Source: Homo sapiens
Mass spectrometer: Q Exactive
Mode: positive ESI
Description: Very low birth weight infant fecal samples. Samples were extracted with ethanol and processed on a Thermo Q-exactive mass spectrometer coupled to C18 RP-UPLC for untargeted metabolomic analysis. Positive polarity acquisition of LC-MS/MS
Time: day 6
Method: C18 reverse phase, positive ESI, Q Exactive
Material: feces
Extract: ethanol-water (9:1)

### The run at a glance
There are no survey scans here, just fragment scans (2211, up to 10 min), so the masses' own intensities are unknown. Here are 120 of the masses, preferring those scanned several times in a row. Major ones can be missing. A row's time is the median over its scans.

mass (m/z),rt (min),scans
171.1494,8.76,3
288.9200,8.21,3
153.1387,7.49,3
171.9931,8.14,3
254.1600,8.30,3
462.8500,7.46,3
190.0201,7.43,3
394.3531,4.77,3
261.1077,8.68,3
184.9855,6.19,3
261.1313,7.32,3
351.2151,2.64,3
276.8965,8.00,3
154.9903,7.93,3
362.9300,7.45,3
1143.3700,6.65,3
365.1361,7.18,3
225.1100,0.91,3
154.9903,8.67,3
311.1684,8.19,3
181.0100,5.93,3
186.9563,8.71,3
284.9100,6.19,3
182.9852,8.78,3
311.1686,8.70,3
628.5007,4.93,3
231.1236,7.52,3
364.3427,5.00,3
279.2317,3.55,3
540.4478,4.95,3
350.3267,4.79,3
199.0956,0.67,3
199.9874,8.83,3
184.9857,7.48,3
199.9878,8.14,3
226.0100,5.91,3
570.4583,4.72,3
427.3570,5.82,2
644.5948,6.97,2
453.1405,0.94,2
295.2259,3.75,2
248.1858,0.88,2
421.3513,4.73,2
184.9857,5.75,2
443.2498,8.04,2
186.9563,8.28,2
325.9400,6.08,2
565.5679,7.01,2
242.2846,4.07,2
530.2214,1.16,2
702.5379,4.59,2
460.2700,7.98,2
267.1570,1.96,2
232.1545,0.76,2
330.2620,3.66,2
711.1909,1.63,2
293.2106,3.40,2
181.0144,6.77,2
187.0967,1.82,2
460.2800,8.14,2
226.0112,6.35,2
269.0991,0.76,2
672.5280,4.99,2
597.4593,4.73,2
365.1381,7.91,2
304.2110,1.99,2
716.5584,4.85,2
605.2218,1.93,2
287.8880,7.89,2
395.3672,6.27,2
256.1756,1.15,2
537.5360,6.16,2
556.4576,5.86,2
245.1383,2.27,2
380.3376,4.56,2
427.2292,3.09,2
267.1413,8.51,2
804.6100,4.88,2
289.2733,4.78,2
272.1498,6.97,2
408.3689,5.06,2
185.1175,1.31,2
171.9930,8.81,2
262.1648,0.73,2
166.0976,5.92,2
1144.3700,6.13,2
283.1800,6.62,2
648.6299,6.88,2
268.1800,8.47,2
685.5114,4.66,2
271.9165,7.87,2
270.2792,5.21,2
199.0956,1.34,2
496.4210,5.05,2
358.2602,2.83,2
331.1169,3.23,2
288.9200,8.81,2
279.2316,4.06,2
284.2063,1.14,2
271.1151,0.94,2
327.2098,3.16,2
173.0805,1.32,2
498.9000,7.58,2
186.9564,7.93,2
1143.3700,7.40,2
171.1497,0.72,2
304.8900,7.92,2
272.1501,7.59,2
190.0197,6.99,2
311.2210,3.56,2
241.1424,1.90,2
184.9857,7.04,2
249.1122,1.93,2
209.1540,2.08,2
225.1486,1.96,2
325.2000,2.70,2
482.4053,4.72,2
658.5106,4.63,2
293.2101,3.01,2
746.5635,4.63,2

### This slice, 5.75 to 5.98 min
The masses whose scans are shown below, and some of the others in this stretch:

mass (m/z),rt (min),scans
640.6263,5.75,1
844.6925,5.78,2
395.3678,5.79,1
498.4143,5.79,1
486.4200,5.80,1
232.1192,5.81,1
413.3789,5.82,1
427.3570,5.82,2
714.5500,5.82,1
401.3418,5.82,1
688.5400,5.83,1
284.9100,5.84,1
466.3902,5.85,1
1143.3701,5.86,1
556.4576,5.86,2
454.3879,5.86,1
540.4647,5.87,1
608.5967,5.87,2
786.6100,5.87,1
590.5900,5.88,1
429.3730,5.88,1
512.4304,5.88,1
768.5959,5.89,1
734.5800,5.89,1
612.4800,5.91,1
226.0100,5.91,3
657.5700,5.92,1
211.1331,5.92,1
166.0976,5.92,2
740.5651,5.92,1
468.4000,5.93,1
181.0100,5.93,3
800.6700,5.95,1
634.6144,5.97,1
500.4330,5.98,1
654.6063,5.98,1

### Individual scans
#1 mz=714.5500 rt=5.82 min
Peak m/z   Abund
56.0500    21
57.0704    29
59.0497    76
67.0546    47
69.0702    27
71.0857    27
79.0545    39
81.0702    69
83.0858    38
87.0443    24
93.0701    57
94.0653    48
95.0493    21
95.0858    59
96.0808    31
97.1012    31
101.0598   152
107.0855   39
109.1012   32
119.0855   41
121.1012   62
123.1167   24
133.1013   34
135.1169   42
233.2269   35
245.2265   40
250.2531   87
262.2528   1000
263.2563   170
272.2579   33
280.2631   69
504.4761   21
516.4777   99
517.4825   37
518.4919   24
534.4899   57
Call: Tentatively the lipid HexCer 34:2;O3 (C40H75NO9, [M+H]+).
Fragment ions:
  534.4899 C34H64NO3+
  516.4777 C34H62NO2+
  280.2631 C18H34NO+
  262.2528 C18H32N+
  250.2531 C17H32N+
  135.1169 C10H15+
  121.1012 C9H13+
  119.0855 C9H11+
  101.0598 C5H9O2+
  95.0858 C7H11+
  94.0653 C6H8N+
  93.0701 C7H9+
  81.0702 C6H9+
  67.0546 C5H7+
  59.0497 C3H7O+

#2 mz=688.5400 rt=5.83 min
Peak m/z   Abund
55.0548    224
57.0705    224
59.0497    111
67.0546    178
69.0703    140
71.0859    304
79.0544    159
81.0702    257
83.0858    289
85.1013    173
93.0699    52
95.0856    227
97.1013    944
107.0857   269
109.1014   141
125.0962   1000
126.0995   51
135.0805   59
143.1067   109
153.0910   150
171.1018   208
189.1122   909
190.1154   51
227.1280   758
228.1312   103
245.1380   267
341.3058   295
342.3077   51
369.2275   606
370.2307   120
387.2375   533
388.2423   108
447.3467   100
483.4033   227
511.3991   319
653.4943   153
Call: Best ion formula, uncertain: C38H74NO9+.
Fragment ions:
  511.3991 C30H55O6+
  483.4033 C29H55O5+
  387.2375 C20H35O7+
  369.2275 C20H33O6+
  341.3058 C21H41O3+
  245.1380 C12H21O5+
  227.1280 C12H19O4+
  189.1122 C9H17O4+
  171.1018 C9H15O3+
  153.0910 C9H13O2+
  143.1067 C8H15O2+
  135.0805 C9H11O+
  125.0962 C8H13O+
  109.1014 C8H13+
  107.0857 C8H11+
  97.1013 C7H13+
  95.0856 C7H11+
  93.0699 C7H9+
  85.1013 C6H13+
  83.0858 C6H11+
  81.0702 C6H9+
  79.0544 C6H7+
  71.0859 C5H11+
  69.0703 C5H9+
  67.0546 C5H7+
  59.0497 C3H7O+
  57.0705 C4H9+
  55.0548 C4H7+

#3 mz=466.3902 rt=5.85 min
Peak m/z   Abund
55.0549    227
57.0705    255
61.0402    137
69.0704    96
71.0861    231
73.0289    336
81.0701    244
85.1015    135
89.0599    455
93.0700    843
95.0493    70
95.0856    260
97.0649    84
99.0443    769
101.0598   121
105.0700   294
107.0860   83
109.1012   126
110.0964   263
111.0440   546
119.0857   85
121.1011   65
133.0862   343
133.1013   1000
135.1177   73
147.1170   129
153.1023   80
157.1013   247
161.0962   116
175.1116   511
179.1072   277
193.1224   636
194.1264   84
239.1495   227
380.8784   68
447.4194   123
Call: Ion formula C28H52NO4+; adduct and structure open.
Fragment ions:
  193.1224 C12H17O2+
  179.1072 C11H15O2+
  175.1116 C12H15O+
  161.0962 C11H13O+
  157.1013 C12H13+
  147.1170 C11H15+
  135.1177 C10H15+
  133.1013 C10H13+
  121.1011 C9H13+
  119.0857 C9H11+
  111.0440 C6H7O2+
  109.1012 C8H13+
  107.0860 C8H11+
  105.0700 C8H9+
  101.0598 C5H9O2+
  99.0443 C5H7O2+
  97.0649 C6H9O+
  95.0856 C7H11+
  95.0493 C6H7O+
  93.0700 C7H9+
  85.1015 C6H13+
  81.0701 C6H9+
  73.0289 C3H5O2+
  71.0861 C5H11+
  69.0704 C5H9+
  57.0705 C4H9+
  55.0549 C4H7+

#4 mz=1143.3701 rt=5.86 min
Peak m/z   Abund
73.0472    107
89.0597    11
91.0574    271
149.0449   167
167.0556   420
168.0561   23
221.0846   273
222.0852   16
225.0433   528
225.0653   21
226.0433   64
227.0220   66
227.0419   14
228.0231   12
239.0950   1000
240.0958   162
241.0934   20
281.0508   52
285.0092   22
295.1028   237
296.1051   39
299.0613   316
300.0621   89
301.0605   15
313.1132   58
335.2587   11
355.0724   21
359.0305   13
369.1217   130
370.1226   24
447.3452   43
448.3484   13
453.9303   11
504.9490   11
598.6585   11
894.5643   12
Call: Reads as siloxane background ion.

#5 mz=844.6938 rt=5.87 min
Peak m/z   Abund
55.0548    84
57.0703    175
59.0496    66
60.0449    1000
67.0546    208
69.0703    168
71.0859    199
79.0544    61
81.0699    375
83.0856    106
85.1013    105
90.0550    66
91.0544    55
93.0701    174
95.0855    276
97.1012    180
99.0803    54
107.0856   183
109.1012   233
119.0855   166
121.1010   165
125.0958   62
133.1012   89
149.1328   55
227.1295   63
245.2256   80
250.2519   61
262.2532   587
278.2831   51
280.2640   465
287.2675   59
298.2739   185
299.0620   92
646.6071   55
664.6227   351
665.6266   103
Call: Best ion formula, uncertain: C48H94NO10+. This ion alone may not settle the call.
Fragment ions:
  664.6227 C42H82NO4+
  298.2739 C18H36NO2+
  280.2640 C18H34NO+
  278.2831 C19H36N+
  262.2532 C18H32N+
  250.2519 C17H32N+
  245.2256 C18H29+
  227.1295 C12H19O4+
  149.1328 C11H17+
  133.1012 C10H13+
  125.0958 C8H13O+
  121.1010 C9H13+
  119.0855 C9H11+
  109.1012 C8H13+
  107.0856 C8H11+
  99.0803 C6H11O+
  97.1012 C7H13+
  95.0855 C7H11+
  93.0701 C7H9+
  91.0544 C7H7+
  90.0550 C3H8NO2+
  85.1013 C6H13+
  83.0856 C6H11+
  81.0699 C6H9+
  79.0544 C6H7+
  71.0859 C5H11+
  69.0703 C5H9+
  67.0546 C5H7+
  60.0449 C2H6NO+
  59.0496 C3H7O+
  57.0703 C4H9+
  55.0548 C4H7+

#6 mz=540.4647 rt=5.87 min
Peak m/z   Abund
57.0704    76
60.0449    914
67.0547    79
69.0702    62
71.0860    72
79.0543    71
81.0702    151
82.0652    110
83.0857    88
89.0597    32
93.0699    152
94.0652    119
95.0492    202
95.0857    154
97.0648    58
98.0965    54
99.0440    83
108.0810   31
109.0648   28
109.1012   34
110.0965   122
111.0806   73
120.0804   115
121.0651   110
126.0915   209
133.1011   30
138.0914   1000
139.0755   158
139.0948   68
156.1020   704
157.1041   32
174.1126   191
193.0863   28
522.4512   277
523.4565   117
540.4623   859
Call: Candidate ion formulas, none certain: C32H62NO5+, score 0.89. The first would be C32H61NO5 as [M+H]+. Under C32H62NO5+: assigned product ions: 522.4512 C32H60NO4+, 174.1126 C8H16NO3+, 156.1020 C8H14NO2+, 139.0755 C8H11O2+, 138.0914 C8H12NO+, 126.0915 C7H12NO+, 121.0651 C8H9O+, 120.0804 C8H10N+, 111.0806 C7H11O+, 110.0965 C7H12N+, 99.0440 C5H7O2+, 98.0965 C6H12N+, 97.0648 C6H9O+, 95.0857 C7H11+, 95.0492 C6H7O+, 94.0652 C6H8N+, 93.0699 C7H9+, 83.0857 C6H11+, 82.0652 C5H8N+, 81.0702 C6H9+, 79.0543 C6H7+, 71.0860 C5H11+, 69.0702 C5H9+, 67.0547 C5H7+, 60.0449 C2H6NO+, 57.0704 C4H9+.

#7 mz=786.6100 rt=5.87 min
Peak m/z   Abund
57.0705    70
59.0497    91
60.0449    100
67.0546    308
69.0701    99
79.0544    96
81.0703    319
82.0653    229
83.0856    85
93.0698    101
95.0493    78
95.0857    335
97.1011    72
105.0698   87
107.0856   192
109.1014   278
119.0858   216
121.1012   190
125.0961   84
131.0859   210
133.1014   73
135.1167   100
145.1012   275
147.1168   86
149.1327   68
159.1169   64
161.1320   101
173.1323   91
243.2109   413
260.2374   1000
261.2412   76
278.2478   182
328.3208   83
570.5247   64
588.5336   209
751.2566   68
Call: Tentatively the lipid HexCer 38:2;O4 (C44H83NO10, [M+H]+).
Fragment ions:
  588.5336 C38H70NO3+
  328.3208 C20H42NO2+
  278.2478 C18H32NO+
  260.2374 C18H30N+
  243.2109 C18H27+
  173.1323 C13H17+
  161.1320 C12H17+
  159.1169 C12H15+
  149.1327 C11H17+
  147.1168 C11H15+
  145.1012 C11H13+
  135.1167 C10H15+
  133.1014 C10H13+
  131.0859 C10H11+
  125.0961 C8H13O+
  121.1012 C9H13+
  119.0858 C9H11+
  109.1014 C8H13+
  107.0856 C8H11+
  105.0698 C8H9+
  97.1011 C7H13+
  95.0857 C7H11+
  95.0493 C6H7O+
  93.0698 C7H9+
  83.0856 C6H11+
  82.0653 C5H8N+
  81.0703 C6H9+
  79.0544 C6H7+
  69.0701 C5H9+
  67.0546 C5H7+
  60.0449 C2H6NO+
  59.0497 C3H7O+
  57.0705 C4H9+

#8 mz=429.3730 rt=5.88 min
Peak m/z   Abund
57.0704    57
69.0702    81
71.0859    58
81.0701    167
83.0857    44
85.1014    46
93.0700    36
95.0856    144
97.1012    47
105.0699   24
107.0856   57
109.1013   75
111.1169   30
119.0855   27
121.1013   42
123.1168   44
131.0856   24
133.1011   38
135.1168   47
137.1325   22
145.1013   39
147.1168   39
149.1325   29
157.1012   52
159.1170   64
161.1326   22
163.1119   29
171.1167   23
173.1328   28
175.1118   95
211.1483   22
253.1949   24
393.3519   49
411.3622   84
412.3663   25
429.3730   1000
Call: [M+H]+ of C29H48O2; a weak lead is CCC(CCC(C)C1CCC2C3C(=O)C=C4CC(O)CCC4(C)C3CCC12C)C(C)C or something close to it. Likely class: Steroids and steroid derivatives.
Fragment ions:
  429.3730 C29H49O2+ precursor
  411.3622 C29H47O+ (H2O lost)
  393.3519 C29H45+ (2 H2O lost)
  211.1483 C16H19+
  175.1118 C12H15O+
  173.1328 C13H17+
  171.1167 C13H15+
  163.1119 C11H15O+
  161.1326 C12H17+
  159.1170 C12H15+
  157.1012 C12H13+
  149.1325 C11H17+
  147.1168 C11H15+
  145.1013 C11H13+
  137.1325 C10H17+
  135.1168 C10H15+
  133.1011 C10H13+
  131.0856 C10H11+
  123.1168 C9H15+
  121.1013 C9H13+
  119.0855 C9H11+
  111.1169 C8H15+
  109.1013 C8H13+
  107.0856 C8H11+
  105.0699 C8H9+
  97.1012 C7H13+
  95.0856 C7H11+
  93.0700 C7H9+
  85.1014 C6H13+
  83.0857 C6H11+
  81.0701 C6H9+
  71.0859 C5H11+
  69.0702 C5H9+
  57.0704 C4H9+
Ranked candidates for C29H48O2 [M+H]+:
  CCC(CCC(C)C1CCC2C3C(=O)C=C4CC(O)CCC4(C)C3CCC12C)C(C)C: 24%
  6alpha-hydroxystigmast-4-en-3-one, CCC(CCC(C)C1CCC2C3CC(O)C4=CC(=O)CCC4(C)C3CCC12C)C(C)C: 10%
  CCC(CCC(C)C1CCC2C3C(C=O)=C4CC(O)CCC4(C)C3CCC12C)C(C)C: 5%
  not listed: 61%

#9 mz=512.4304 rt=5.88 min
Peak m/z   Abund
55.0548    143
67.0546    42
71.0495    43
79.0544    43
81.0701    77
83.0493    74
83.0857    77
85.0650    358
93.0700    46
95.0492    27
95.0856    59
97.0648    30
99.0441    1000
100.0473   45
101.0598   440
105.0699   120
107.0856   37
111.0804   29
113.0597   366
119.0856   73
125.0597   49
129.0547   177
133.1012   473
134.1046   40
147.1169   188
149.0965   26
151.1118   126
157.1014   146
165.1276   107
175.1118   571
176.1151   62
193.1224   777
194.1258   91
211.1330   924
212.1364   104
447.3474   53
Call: C30H58NO5+; most likely C30H54O5 as [M+NH4]+. No structure assigned.
Fragment ions:
  211.1330 C12H19O3+
  193.1224 C12H17O2+
  175.1118 C12H15O+
  165.1276 C11H17O+
  157.1014 C12H13+
  151.1118 C10H15O+
  147.1169 C11H15+
  133.1012 C10H13+
  129.0547 C6H9O3+
  125.0597 C7H9O2+
  119.0856 C9H11+
  113.0597 C6H9O2+
  105.0699 C8H9+
  101.0598 C5H9O2+
  99.0441 C5H7O2+
  95.0856 C7H11+
  93.0700 C7H9+
  85.0650 C5H9O+
  83.0857 C6H11+
  83.0493 C5H7O+
  81.0701 C6H9+
  79.0544 C6H7+
  71.0495 C4H7O+
  67.0546 C5H7+
  55.0548 C4H7+

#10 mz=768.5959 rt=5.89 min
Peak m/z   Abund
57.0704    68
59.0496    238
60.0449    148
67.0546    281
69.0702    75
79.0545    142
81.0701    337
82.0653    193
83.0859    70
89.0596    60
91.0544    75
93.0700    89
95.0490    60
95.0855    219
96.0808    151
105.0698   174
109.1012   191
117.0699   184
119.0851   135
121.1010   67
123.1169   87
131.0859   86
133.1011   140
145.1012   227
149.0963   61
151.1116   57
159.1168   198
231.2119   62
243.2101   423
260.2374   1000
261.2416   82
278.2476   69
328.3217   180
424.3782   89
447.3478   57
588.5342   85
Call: Comes out with scan 7, and the two masses fit one molecule, C44H83NO10, as [M+H]+ there and [M+H-H2O]+ here. Going by this scan only: Low-mass fragments fit 159.1168 C12H15+, 145.1012 C11H13+, 133.1011 C10H13+, 131.0859 C10H11+, 123.1169 C9H15+, 121.1010 C9H13+, 119.0851 C9H11+, 117.0699 C9H9+, 109.1012 C8H13+, 105.0698 C8H9+, 96.0808 C6H10N+, 95.0855 C7H11+, 93.0700 C7H9+, 91.0544 C7H7+, 89.0596 C4H9O2+, 83.0859 C6H11+, 82.0653 C5H8N+, 81.0701 C6H9+, 79.0545 C6H7+, 69.0702 C5H9+, 67.0546 C5H7+, 60.0449 C2H6NO+, 59.0496 C3H7O+, 57.0704 C4H9+.

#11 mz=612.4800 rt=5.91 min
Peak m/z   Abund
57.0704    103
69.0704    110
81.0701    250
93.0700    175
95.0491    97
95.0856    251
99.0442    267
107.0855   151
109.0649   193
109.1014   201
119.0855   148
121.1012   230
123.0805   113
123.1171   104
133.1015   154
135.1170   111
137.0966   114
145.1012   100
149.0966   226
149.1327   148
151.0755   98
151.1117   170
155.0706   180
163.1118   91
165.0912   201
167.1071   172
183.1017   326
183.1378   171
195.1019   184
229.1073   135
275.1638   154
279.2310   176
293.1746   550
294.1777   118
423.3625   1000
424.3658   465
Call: Best ion formula, uncertain: C35H66NO7+. This scan alone may not settle the call.
Fragment ions:
  293.1746 C17H25O4+
  279.2310 C18H31O2+
  275.1638 C17H23O3+
  229.1073 C11H17O5+
  195.1019 C11H15O3+
  183.1378 C11H19O2+
  183.1017 C10H15O3+
  167.1071 C10H15O2+
  165.0912 C10H13O2+
  163.1118 C11H15O+
  155.0706 C8H11O3+
  151.1117 C10H15O+
  151.0755 C9H11O2+
  149.1327 C11H17+
  149.0966 C10H13O+
  145.1012 C11H13+
  137.0966 C9H13O+
  135.1170 C10H15+
  133.1015 C10H13+
  123.1171 C9H15+
  123.0805 C8H11O+
  121.1012 C9H13+
  119.0855 C9H11+
  109.1014 C8H13+
  109.0649 C7H9O+
  107.0855 C8H11+
  99.0442 C5H7O2+
  95.0856 C7H11+
  95.0491 C6H7O+
  93.0700 C7H9+
  81.0701 C6H9+
  69.0704 C5H9+
  57.0704 C4H9+

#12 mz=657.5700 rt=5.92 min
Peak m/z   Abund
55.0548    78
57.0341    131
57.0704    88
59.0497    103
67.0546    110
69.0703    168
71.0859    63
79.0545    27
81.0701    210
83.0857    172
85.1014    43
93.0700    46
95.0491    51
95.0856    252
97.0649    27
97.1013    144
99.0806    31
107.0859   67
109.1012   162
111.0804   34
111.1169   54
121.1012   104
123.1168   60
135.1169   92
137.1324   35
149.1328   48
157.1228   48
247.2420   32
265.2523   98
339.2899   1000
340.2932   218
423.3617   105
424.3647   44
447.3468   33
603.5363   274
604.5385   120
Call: Best ion formula, uncertain: C39H77O7+.
Fragment ions:
  603.5363 C39H71O4+ (3 H2O lost)
  339.2899 C21H39O3+
  265.2523 C18H33O+
  157.1228 C9H17O2+
  149.1328 C11H17+
  135.1169 C10H15+
  123.1168 C9H15+
  121.1012 C9H13+
  111.1169 C8H15+
  109.1012 C8H13+
  107.0859 C8H11+
  97.1013 C7H13+
  95.0856 C7H11+
  95.0491 C6H7O+
  93.0700 C7H9+
  85.1014 C6H13+
  83.0857 C6H11+
  81.0701 C6H9+
  71.0859 C5H11+
  69.0703 C5H9+
  67.0546 C5H7+
  59.0497 C3H7O+
  57.0704 C4H9+
  57.0341 C3H5O+
  55.0548 C4H7+

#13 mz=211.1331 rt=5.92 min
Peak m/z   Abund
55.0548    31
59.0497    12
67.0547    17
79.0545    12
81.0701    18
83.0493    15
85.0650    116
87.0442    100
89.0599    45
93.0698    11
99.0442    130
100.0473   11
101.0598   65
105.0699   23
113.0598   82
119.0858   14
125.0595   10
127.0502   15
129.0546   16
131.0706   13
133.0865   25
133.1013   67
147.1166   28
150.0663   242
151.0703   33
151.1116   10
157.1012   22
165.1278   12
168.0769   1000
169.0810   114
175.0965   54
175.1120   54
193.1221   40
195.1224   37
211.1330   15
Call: C12H19O3+; most likely C12H18O3 as [M+H]+. No structure assigned.

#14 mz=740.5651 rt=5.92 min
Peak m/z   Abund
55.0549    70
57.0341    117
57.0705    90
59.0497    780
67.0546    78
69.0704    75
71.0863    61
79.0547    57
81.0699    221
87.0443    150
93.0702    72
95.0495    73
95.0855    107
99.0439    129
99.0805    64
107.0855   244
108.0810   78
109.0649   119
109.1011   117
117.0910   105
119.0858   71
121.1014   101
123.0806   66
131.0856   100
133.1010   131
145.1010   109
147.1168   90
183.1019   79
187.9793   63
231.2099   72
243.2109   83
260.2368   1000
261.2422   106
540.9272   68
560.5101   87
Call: Tentatively the lipid HexCer 36:3;O3 (C42H77NO9, [M+H]+). This scan alone may not settle the call.
Fragment ions:
  260.2368 C18H30N+
  243.2109 C18H27+
  231.2099 C17H27+
  183.1019 C10H15O3+
  147.1168 C11H15+
  145.1010 C11H13+
  133.1010 C10H13+
  131.0856 C10H11+
  123.0806 C8H11O+
  121.1014 C9H13+
  119.0858 C9H11+
  117.0910 C6H13O2+
  109.1011 C8H13+
  109.0649 C7H9O+
  108.0810 C7H10N+
  107.0855 C8H11+
  99.0805 C6H11O+
  99.0439 C5H7O2+
  95.0855 C7H11+
  95.0495 C6H7O+
  93.0702 C7H9+
  87.0443 C4H7O2+
  81.0699 C6H9+
  79.0547 C6H7+
  71.0863 C5H11+
  69.0704 C5H9+
  67.0546 C5H7+
  59.0497 C3H7O+
  57.0705 C4H9+
  57.0341 C3H5O+
  55.0549 C4H7+

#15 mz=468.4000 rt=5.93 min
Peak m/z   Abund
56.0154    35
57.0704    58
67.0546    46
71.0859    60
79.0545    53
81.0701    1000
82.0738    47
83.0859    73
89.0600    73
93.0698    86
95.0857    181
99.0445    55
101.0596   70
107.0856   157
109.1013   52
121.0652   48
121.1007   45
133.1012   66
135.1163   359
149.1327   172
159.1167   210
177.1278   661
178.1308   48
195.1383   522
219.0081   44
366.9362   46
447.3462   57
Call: Low-mass fragments fit 159.1167 C12H15+, 149.1327 C11H17+, 135.1163 C10H15+, 133.1012 C10H13+, 109.1013 C8H13+, 107.0856 C8H11+, 99.0445 C5H7O2+, 95.0857 C7H11+, 93.0698 C7H9+, 89.0600 C4H9O2+, 83.0859 C6H11+, 81.0701 C6H9+, 79.0545 C6H7+, 71.0859 C5H11+, 57.0704 C4H9+.

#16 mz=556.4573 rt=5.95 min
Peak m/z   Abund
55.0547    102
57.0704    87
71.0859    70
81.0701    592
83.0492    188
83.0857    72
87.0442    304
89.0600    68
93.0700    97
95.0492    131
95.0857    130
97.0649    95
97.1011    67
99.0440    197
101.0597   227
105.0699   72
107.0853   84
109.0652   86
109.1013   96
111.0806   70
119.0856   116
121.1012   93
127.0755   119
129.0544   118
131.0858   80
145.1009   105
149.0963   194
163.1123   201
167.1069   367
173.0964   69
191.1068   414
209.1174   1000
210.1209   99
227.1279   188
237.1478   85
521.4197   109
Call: C32H62NO6+; most likely C32H58O6 as [M+NH4]+. No structure assigned.
Fragment ions:
  521.4197 C32H57O5+ (H2O + NH3 lost)
  237.1478 C14H21O3+
  227.1279 C12H19O4+
  209.1174 C12H17O3+
  191.1068 C12H15O2+
  173.0964 C12H13O+
  167.1069 C10H15O2+
  163.1123 C11H15O+
  149.0963 C10H13O+
  145.1009 C11H13+
  131.0858 C10H11+
  129.0544 C6H9O3+
  127.0755 C7H11O2+
  121.1012 C9H13+
  119.0856 C9H11+
  111.0806 C7H11O+
  109.1013 C8H13+
  109.0652 C7H9O+
  107.0853 C8H11+
  105.0699 C8H9+
  101.0597 C5H9O2+
  99.0440 C5H7O2+
  97.1011 C7H13+
  97.0649 C6H9O+
  95.0857 C7H11+
  95.0492 C6H7O+
  93.0700 C7H9+
  87.0442 C4H7O2+
  83.0857 C6H11+
  83.0492 C5H7O+
  81.0701 C6H9+
  71.0859 C5H11+
  57.0704 C4H9+
  55.0547 C4H7+

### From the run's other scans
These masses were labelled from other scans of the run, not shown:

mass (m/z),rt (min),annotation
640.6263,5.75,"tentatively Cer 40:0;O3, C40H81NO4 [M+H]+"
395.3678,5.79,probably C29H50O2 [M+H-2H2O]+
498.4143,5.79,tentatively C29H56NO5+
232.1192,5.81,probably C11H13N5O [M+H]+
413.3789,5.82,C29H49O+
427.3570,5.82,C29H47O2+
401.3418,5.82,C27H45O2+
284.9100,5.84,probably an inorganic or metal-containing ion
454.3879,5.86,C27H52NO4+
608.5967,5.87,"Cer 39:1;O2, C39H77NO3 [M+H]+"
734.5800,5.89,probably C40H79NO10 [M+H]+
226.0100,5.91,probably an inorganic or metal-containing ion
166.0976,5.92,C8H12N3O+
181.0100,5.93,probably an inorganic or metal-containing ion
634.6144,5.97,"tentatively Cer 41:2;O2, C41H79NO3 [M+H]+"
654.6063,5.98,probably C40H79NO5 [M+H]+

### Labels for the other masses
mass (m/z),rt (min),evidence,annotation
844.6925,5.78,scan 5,tentatively C48H94NO10+
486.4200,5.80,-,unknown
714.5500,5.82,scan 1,"tentatively HexCer 34:2;O3, C40H75NO9 [M+H]+"
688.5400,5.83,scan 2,tentatively C38H74NO9+
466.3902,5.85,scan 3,C28H52NO4+
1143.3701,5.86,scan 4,probably a siloxane background ion
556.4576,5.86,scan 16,probably C32H58O6 [M+NH4]+
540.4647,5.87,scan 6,unknown
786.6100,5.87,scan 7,"tentatively HexCer 38:2;O4, C44H83NO10 [M+H]+"
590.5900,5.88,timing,probably [M+H-H2O]+ of the molecule that gives 608.5967 (Cer 39:1;O2)
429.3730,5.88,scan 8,"tentatively CCC(CCC(C)C1CCC2C3C(=O)C=C4CC(O)CCC4(C)C3CCC12C)C(C)C or an isomer, C29H48O2 [M+H]+"
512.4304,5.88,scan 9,probably C30H54O5 [M+NH4]+
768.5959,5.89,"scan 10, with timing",probably [M+H-H2O]+ of the molecule that gives 786.6100 (tentatively HexCer 38:2;O4)
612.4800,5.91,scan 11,tentatively C35H66NO7+
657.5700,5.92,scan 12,tentatively C39H77O7+
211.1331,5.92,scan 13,probably C12H18O3 [M+H]+
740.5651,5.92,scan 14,"tentatively HexCer 36:3;O3, C42H77NO9 [M+H]+"
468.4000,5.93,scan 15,unknown
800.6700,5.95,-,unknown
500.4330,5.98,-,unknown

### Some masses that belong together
- At 5.87 min, 2 masses probably come from one molecule, Cer 39:1;O2 (C39H77NO3): 608.5967 [M+H]+ and 590.5900 [M+H-H2O]+.
- At 5.87 min, 2 masses probably come from one molecule, tentatively HexCer 38:2;O4 (C44H83NO10): 786.6100 [M+H]+ and 768.5959 [M+H-H2O]+.